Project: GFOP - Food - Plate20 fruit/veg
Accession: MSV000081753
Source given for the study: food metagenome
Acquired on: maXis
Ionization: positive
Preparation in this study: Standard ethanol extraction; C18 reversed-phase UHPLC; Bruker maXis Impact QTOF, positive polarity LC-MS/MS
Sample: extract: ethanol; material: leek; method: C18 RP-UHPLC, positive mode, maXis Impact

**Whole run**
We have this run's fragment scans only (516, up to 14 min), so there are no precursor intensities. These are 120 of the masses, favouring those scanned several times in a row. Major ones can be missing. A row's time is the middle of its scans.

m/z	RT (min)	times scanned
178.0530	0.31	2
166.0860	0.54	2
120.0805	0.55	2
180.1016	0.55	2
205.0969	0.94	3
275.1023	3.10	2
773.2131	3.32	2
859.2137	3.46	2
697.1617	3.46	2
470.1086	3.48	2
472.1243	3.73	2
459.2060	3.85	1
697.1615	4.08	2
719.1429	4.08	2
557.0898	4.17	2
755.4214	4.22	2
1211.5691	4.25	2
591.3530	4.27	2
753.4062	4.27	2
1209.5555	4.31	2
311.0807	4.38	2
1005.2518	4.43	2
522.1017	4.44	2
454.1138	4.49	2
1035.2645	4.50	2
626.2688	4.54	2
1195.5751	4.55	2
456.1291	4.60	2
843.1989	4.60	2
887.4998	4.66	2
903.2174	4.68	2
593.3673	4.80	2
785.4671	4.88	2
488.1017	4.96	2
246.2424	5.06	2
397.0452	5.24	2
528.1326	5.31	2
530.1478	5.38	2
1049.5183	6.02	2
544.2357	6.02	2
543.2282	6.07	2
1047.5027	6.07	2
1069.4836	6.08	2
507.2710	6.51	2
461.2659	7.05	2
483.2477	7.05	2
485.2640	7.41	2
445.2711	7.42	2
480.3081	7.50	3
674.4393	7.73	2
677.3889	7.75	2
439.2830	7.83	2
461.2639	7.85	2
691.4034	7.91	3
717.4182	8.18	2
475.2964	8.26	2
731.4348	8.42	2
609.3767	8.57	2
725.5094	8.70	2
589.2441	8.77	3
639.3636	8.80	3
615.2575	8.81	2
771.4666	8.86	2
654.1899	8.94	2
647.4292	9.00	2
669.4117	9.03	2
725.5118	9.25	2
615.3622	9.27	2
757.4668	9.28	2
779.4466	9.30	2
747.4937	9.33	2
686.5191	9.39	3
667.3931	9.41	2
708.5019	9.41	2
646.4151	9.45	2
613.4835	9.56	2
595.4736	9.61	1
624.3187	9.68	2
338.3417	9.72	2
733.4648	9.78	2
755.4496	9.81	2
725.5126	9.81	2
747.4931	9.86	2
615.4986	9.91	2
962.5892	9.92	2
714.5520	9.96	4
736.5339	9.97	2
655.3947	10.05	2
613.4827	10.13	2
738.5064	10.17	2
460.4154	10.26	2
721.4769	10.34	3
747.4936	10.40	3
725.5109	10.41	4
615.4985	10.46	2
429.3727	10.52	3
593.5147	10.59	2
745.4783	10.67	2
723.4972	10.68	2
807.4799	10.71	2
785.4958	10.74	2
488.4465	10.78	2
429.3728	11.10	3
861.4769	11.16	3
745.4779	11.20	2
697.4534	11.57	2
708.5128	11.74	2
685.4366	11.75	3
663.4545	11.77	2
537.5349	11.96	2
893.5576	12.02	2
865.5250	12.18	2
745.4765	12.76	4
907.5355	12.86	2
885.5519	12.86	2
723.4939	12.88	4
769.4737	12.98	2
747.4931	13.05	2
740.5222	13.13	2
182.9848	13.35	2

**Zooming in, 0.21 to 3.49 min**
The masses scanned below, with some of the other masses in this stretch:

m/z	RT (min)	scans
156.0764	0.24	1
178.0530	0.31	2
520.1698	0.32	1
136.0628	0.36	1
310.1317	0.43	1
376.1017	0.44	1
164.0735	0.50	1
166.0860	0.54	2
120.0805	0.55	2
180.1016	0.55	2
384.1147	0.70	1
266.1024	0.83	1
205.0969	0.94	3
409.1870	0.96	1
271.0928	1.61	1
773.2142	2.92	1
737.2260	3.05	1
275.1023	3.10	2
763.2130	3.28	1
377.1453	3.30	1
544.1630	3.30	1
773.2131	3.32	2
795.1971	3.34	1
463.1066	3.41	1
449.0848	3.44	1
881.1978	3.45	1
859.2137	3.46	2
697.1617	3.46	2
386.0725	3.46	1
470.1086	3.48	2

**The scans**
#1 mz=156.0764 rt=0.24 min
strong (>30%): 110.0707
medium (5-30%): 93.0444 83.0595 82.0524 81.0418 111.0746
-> Putatively histidine (C6H9N3O2, [M+H]+): NC(Cc1cnc[nH]1)C(=O)O.
Peak assignments: 83.0595 = C4H7N2+ from *Cc1cnc[nH]1; 93.0444 = C5H5N2+ loss of CH5NO2; 110.0707 = C5H8N3+ histidine immonium

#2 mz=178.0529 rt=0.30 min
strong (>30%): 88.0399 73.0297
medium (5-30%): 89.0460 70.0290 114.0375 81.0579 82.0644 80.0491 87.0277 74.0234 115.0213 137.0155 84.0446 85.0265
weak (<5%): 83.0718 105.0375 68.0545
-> [M+H]+ of C6H11NO3S; best candidate, uncertain: S-(1-Propenyl)-cysteine sulfoxide, CC=C[S+]([O-])CC(N)C(=O)O. Likely class: Carboxylic acids and derivatives.
Peak assignments: 70.0290 = C3H4NO+; 74.0234 = C2H4NO2+; 80.0491 = C5H6N+; 82.0644 = C5H8N+ loss of CH4O3S; 84.0446 = C4H6NO+ loss of C2H6O2S; 88.0399 = C3H6NO2+ loss of C3H6OS; 105.0375 = C4H9OS+ loss of C2H3NO2; 114.0375 = C5H8NS+ loss of CH2O2 + H2O; 115.0213 = C5H7OS+ loss of CH5NO2
Candidates for C6H11NO3S [M+H]+, with the chance of each: S-(1-Propenyl)-cysteine sulfoxide, CC=C[S+]([O-])CC(N)C(=O)O: 0.52; not listed: 0.48

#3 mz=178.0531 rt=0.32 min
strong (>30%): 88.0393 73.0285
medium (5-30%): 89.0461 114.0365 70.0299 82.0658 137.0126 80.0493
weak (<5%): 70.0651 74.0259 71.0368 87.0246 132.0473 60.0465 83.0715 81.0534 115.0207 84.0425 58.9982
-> [M+H]+ of C6H11NO3S; best candidate, uncertain: S-(1-Propenyl)-cysteine sulfoxide, CC=C[S+]([O-])CC(N)C(=O)O.
Peak assignments: 73.0285 = C3H5O2+; 80.0493 = C5H6N+; 82.0658 = C5H8N+ loss of CH4O3S; 88.0393 = C3H6NO2+ loss of C3H6OS; 114.0365 = C5H8NS+ loss of CH2O2 + H2O
Candidates for C6H11NO3S [M+H]+, with the chance of each: S-(1-Propenyl)-cysteine sulfoxide, CC=C[S+]([O-])CC(N)C(=O)O: 0.53; not listed: 0.47

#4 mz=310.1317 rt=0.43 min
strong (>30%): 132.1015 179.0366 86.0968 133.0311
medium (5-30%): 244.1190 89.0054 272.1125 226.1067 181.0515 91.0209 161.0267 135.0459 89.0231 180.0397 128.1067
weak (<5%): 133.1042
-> Best ion formula, uncertain: C12H24NO6S+.
Peak assignments: 86.0968 = C5H12N+; 89.0054 = C3H5OS+; 89.0231 = C3H5O3+; 91.0209 = C3H7OS+; 128.1067 = C7H14NO+; 132.1015 = C6H14NO2+; 133.0311 = C5H9O2S+; 161.0267 = C6H9O3S+; 179.0366 = C6H11O4S+; 226.1067 = C11H16NO4+

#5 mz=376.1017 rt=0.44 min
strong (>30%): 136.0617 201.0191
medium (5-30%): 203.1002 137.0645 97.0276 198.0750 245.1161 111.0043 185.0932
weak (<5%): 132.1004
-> Likely formula C12H18N5O7P ([M+H]+, ion C12H19N5O7P+). Likely class: Purine nucleotides.
Peak assignments: 97.0276 = C5H5O2+; 136.0617 = C5H6N5+
Candidates for C12H18N5O7P [M+H]+, with the chance of each: CCOP(=O)(O)OCC1OC(n2cnc3c(N)ncnc32)C(O)C1O: 0.26; not listed: 0.74

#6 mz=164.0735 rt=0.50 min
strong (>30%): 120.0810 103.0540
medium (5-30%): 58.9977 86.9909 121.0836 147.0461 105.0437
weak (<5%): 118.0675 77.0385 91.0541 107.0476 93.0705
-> Unknown.

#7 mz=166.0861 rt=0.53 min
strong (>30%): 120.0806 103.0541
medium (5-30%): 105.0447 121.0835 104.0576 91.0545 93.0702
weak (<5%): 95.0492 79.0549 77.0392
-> C9H11NO2, seen as [M+H]+. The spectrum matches Phenylalanine, NC(Cc1ccccc1)C(=O)O (MSI level 2).
Peak assignments: 79.0549 = C6H7+ from *c1ccccc1; 91.0545 = C7H7+ benzyl/tropylium; 93.0702 = C7H9+ from *Cc1ccccc1; 95.0492 = C6H7O+ loss of C3H5NO; 103.0541 = C8H7+ loss of CH5NO2; 120.0806 = C8H10N+ phenylalanine immonium

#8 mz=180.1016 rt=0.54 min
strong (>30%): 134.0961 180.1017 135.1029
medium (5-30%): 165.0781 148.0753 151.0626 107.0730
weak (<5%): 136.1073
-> Likely formula C10H13NO2 ([M+H]+, ion C10H14NO2+).
Peak assignments: 134.0961 = C9H12N+ loss of CH2O2; 148.0753 = C9H10NO+ loss of CH4O; 165.0781 = C9H11NO2+•; 180.1017 = precursor

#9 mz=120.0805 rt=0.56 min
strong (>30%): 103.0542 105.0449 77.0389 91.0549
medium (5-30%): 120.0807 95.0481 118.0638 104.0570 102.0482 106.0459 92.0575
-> The ion is C8H10N+. This scan alone may not settle the call.
Peak assignments: 77.0389 = C6H5+ loss of C2H5N; 91.0549 = C7H7+ loss of CH3N; 103.0542 = C8H7+ loss of NH3; 120.0807 = precursor

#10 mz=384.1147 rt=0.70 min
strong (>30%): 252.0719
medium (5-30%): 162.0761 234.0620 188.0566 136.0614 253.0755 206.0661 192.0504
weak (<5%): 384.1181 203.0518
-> [M+H]+ of S-N6-succinyladenosine (C14H17N5O8); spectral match. O=C(O)CC(Nc1ncnc2c1ncn2C1OC(CO)C(O)C1O)C(=O)O.
Peak assignments: 136.0614 = C5H6N5+ protonated adenine; 162.0761 = C6H12NO4+; 188.0566 = C8H6N5O+; 234.0620 = C9H8N5O3+; 252.0719 = C9H10N5O4+ from *n1cnc2c(NC(CC(=O)O)C(=O)O)ncnc21; 384.1181 = precursor

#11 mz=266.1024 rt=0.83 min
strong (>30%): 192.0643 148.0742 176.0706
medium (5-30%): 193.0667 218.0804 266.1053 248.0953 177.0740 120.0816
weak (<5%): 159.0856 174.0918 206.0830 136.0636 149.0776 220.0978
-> Best ion formula, uncertain: C13H16NO5+.
Peak assignments: 174.0918 = C11H12NO+ loss of C2H4O4; 176.0706 = C10H10NO2+ loss of C3H6O3; 192.0643 = C10H10NO3+ loss of C3H6O2; 218.0804 = C12H12NO3+ loss of CH4O2

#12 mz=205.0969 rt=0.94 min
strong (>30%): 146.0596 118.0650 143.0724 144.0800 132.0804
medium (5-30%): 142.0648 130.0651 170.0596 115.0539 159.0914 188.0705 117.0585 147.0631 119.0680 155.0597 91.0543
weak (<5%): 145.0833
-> Neutral formula C11H12N2O2 ([M+H]+); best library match Tryptophan, SMILES NC(Cc1c[nH]c2ccccc12)C(=O)O.
Peak assignments: 91.0543 = C7H7+; 115.0539 = C9H7+ loss of C2H6N2O2; 118.0650 = C8H8N+ from *c1c[nH]c2ccccc12; 130.0651 = C9H8N+ indolylmethyl (quinolinium); 132.0804 = C9H10N+ from *Cc1c[nH]c2ccccc12; 142.0648 = C10H8N+ loss of CH5NO2; 143.0724 = C10H9N+•; 144.0800 = C10H10N+ loss of CH3NO2; 146.0596 = C9H8NO+ loss of C2H5NO; 159.0914 = C10H11N2+ tryptophan immonium; 170.0596 = C11H8NO+ loss of H2O + NH3; 188.0705 = C11H10NO2+ loss of NH3

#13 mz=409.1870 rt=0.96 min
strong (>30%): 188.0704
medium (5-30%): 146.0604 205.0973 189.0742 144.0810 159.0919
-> Elutes with scan 12, and together they fit one molecule, C11H12N2O2, as [M+H]+ there and [2M+H]+ here. So this ion is probably C22H25N4O4+.
Peak assignments: 144.0810 = C10H10N+; 146.0604 = C9H8NO+; 159.0919 = C10H11N2+; 188.0704 = C11H10NO2+; 205.0973 = C11H13N2O2+

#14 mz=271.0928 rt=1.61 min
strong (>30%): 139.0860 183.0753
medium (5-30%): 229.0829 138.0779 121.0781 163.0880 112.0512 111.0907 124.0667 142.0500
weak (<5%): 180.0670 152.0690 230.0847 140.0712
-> Losses from the precursor: C2H2O to 229.0829. Fragments with one fitting formula: 142.0500 C6H8NO3+.

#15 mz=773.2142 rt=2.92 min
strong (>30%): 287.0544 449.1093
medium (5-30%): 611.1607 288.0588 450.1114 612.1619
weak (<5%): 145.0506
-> Losses from the precursor: C6H10O5 to 611.1607, C12H20O10 to 449.1093.

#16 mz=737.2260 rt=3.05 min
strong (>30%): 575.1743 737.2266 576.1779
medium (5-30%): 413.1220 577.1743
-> Likely formula C32H42O18 ([M+Na]+, ion C32H42NaO18+).
Peak assignments: 413.1220 = C22H21O8+; 737.2266 = precursor

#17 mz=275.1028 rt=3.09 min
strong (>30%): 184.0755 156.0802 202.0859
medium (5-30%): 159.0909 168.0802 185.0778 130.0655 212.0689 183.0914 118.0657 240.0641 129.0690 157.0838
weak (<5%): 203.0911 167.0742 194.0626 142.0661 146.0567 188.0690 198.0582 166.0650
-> Formula candidates: C14H15N2O4+ 0.89. The first would be C14H14N2O4 as [M+H]+. Under C14H15N2O4+: fragment formulas: 240.0641 C14H10NO3+, 202.0859 C12H12NO2+, 184.0755 C12H10NO+, 183.0914 C12H11N2+, 168.0802 C12H10N+, 159.0909 C10H11N2+, 156.0802 C11H10N+, 130.0655 C9H8N+, 129.0690 C10H9+, 118.0657 C8H8N+.

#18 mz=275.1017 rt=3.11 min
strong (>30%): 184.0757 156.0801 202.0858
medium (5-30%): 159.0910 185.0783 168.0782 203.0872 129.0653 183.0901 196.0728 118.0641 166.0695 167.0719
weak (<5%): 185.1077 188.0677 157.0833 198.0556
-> Formula candidates: C14H15N2O4+ 0.56. The first would be C14H14N2O4 as [M+H]+. Under C14H15N2O4+: fragment formulas: 202.0858 C12H12NO2+, 185.1077 C12H13N2+, 184.0757 C12H10NO+, 159.0910 C10H11N2+, 156.0801 C11H10N+, 129.0653 C5H9N2O2+, 118.0641 C8H8N+.

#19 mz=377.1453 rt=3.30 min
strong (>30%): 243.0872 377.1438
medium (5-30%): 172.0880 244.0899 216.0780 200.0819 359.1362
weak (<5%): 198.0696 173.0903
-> Putatively Riboflavin (C17H20N4O6, [M+H]+): Cc1cc2nc3c(=O)[nH]c(=O)nc-3n(CC(O)C(O)C(O)CO)c2cc1C Stereochemistry is not determined.
Peak assignments: 172.0880 = C12H12O+•; 200.0819 = C11H10N3O+; 243.0872 = C12H11N4O2+ from *n1c2nc(=O)[nH]c(=O)c-2nc2cc(C)c(C)cc21; 377.1438 = precursor

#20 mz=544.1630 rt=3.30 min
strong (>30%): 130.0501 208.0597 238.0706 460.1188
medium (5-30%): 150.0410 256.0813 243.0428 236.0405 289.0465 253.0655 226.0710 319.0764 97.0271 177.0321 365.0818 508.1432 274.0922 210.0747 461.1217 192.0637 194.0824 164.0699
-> Fragments with one fitting formula: 130.0501 C5H8NO3+.

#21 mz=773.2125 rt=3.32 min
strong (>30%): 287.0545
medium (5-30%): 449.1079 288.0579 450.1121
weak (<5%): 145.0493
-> The ion is C33H41O21+.
Peak assignments: 287.0545 = C15H11O6+; 449.1079 = C21H21O11+

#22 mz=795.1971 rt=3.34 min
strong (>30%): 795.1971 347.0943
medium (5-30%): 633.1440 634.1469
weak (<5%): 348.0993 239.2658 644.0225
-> The ion is C33H40NaO21+.
Peak assignments: 347.0943 = C12H20NaO10+; 795.1971 = precursor

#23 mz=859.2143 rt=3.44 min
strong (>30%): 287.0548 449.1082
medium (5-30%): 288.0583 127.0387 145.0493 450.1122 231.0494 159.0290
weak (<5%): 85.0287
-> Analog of Kaempferol 3-sophoroside-7-glucoside (O=c1c(OC2OC(CO)C(O)C(O)C2OC2OC(CO)C(O)C(O)C2O)c(-c2ccc(O)cc2)oc2cc(OC3OC(CO)C(O)C(O)C3O)cc(O)c12); mass difference +86.0004, +C3H2O3. That gives C36H42O24 ([M+H]+). The formula is firmer than the structure.
Peak assignments: 85.0287 = C4H5O2+; 127.0387 = C6H7O3+; 145.0493 = C6H9O4+; 231.0494 = C9H11O7+; 287.0548 = C15H11O6+; 449.1082 = C21H21O11+

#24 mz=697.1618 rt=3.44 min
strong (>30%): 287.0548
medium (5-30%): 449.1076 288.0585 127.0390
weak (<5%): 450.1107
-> Likely formula C30H32O19 ([M+H]+, ion C30H33O19+). Likely class: Flavonoids.
Peak assignments: 127.0390 = C6H7O3+; 287.0548 = C15H11O6+; 449.1076 = C21H21O11+

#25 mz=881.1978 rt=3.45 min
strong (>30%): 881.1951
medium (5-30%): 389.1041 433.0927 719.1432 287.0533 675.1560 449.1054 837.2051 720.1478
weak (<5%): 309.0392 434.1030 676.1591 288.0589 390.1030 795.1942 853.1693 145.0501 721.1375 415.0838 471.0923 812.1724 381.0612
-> Comes out with scan 23, and the two masses fit one molecule, C36H42O24, as [M+H]+ there and [M+Na]+ here. So this ion is probably C36H42NaO24+.
Peak assignments: 145.0501 = C6H9O4+; 309.0392 = C17H9O6+; 381.0612 = C20H13O8+; 389.1041 = C14H22NaO11+; 415.0838 = C15H20NaO12+; 471.0923 = C23H19O11+; 795.1942 = C33H40NaO21+ loss of C3H2O3; 837.2051 = C35H42NaO22+ loss of CO2; 881.1951 = precursor

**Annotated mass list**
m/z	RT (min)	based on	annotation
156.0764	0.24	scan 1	putatively histidine, C6H9N3O2 [M+H]+
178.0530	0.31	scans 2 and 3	tentatively S-(1-Propenyl)-cysteine sulfoxide, C6H11NO3S [M+H]+
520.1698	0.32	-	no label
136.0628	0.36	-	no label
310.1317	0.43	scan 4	tentatively C12H24NO6S+
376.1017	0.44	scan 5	probably C12H18N5O7P [M+H]+
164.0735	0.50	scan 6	no label
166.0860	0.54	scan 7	putatively Phenylalanine, C9H11NO2 [M+H]+
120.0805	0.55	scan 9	probably C8H10N+
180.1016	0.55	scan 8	probably C10H13NO2 [M+H]+
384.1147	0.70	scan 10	putatively S-N6-succinyladenosine, C14H17N5O8 [M+H]+
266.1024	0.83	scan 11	tentatively C13H16NO5+
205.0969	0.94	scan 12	putatively Tryptophan, C11H12N2O2 [M+H]+
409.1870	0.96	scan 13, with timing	probably [2M+H]+ of the molecule that gives 205.0969 (putatively Tryptophan)
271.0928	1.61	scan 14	no label
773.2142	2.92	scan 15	no label
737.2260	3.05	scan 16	probably C32H42O18 [M+Na]+
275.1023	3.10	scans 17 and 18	no label
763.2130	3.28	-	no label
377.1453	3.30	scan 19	putatively Riboflavin, C17H20N4O6 [M+H]+
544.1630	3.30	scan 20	no label
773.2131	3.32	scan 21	C33H41O21+
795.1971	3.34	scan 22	C33H40NaO21+
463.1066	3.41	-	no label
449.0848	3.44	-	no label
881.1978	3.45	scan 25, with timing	probably [M+Na]+ of the molecule that gives 859.2137 (C36H42O24)
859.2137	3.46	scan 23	probably C36H42O24 [M+H]+
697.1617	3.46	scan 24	probably C30H32O19 [M+H]+
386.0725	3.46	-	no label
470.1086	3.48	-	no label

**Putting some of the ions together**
- At 0.94 min, 2 masses probably come from one molecule, putatively Tryptophan (C11H12N2O2): 205.0969 [M+H]+ and 409.1870 [2M+H]+.
- At 3.46 min, 2 masses probably come from one molecule, C36H42O24: 859.2137 [M+H]+ and 881.1978 [M+Na]+.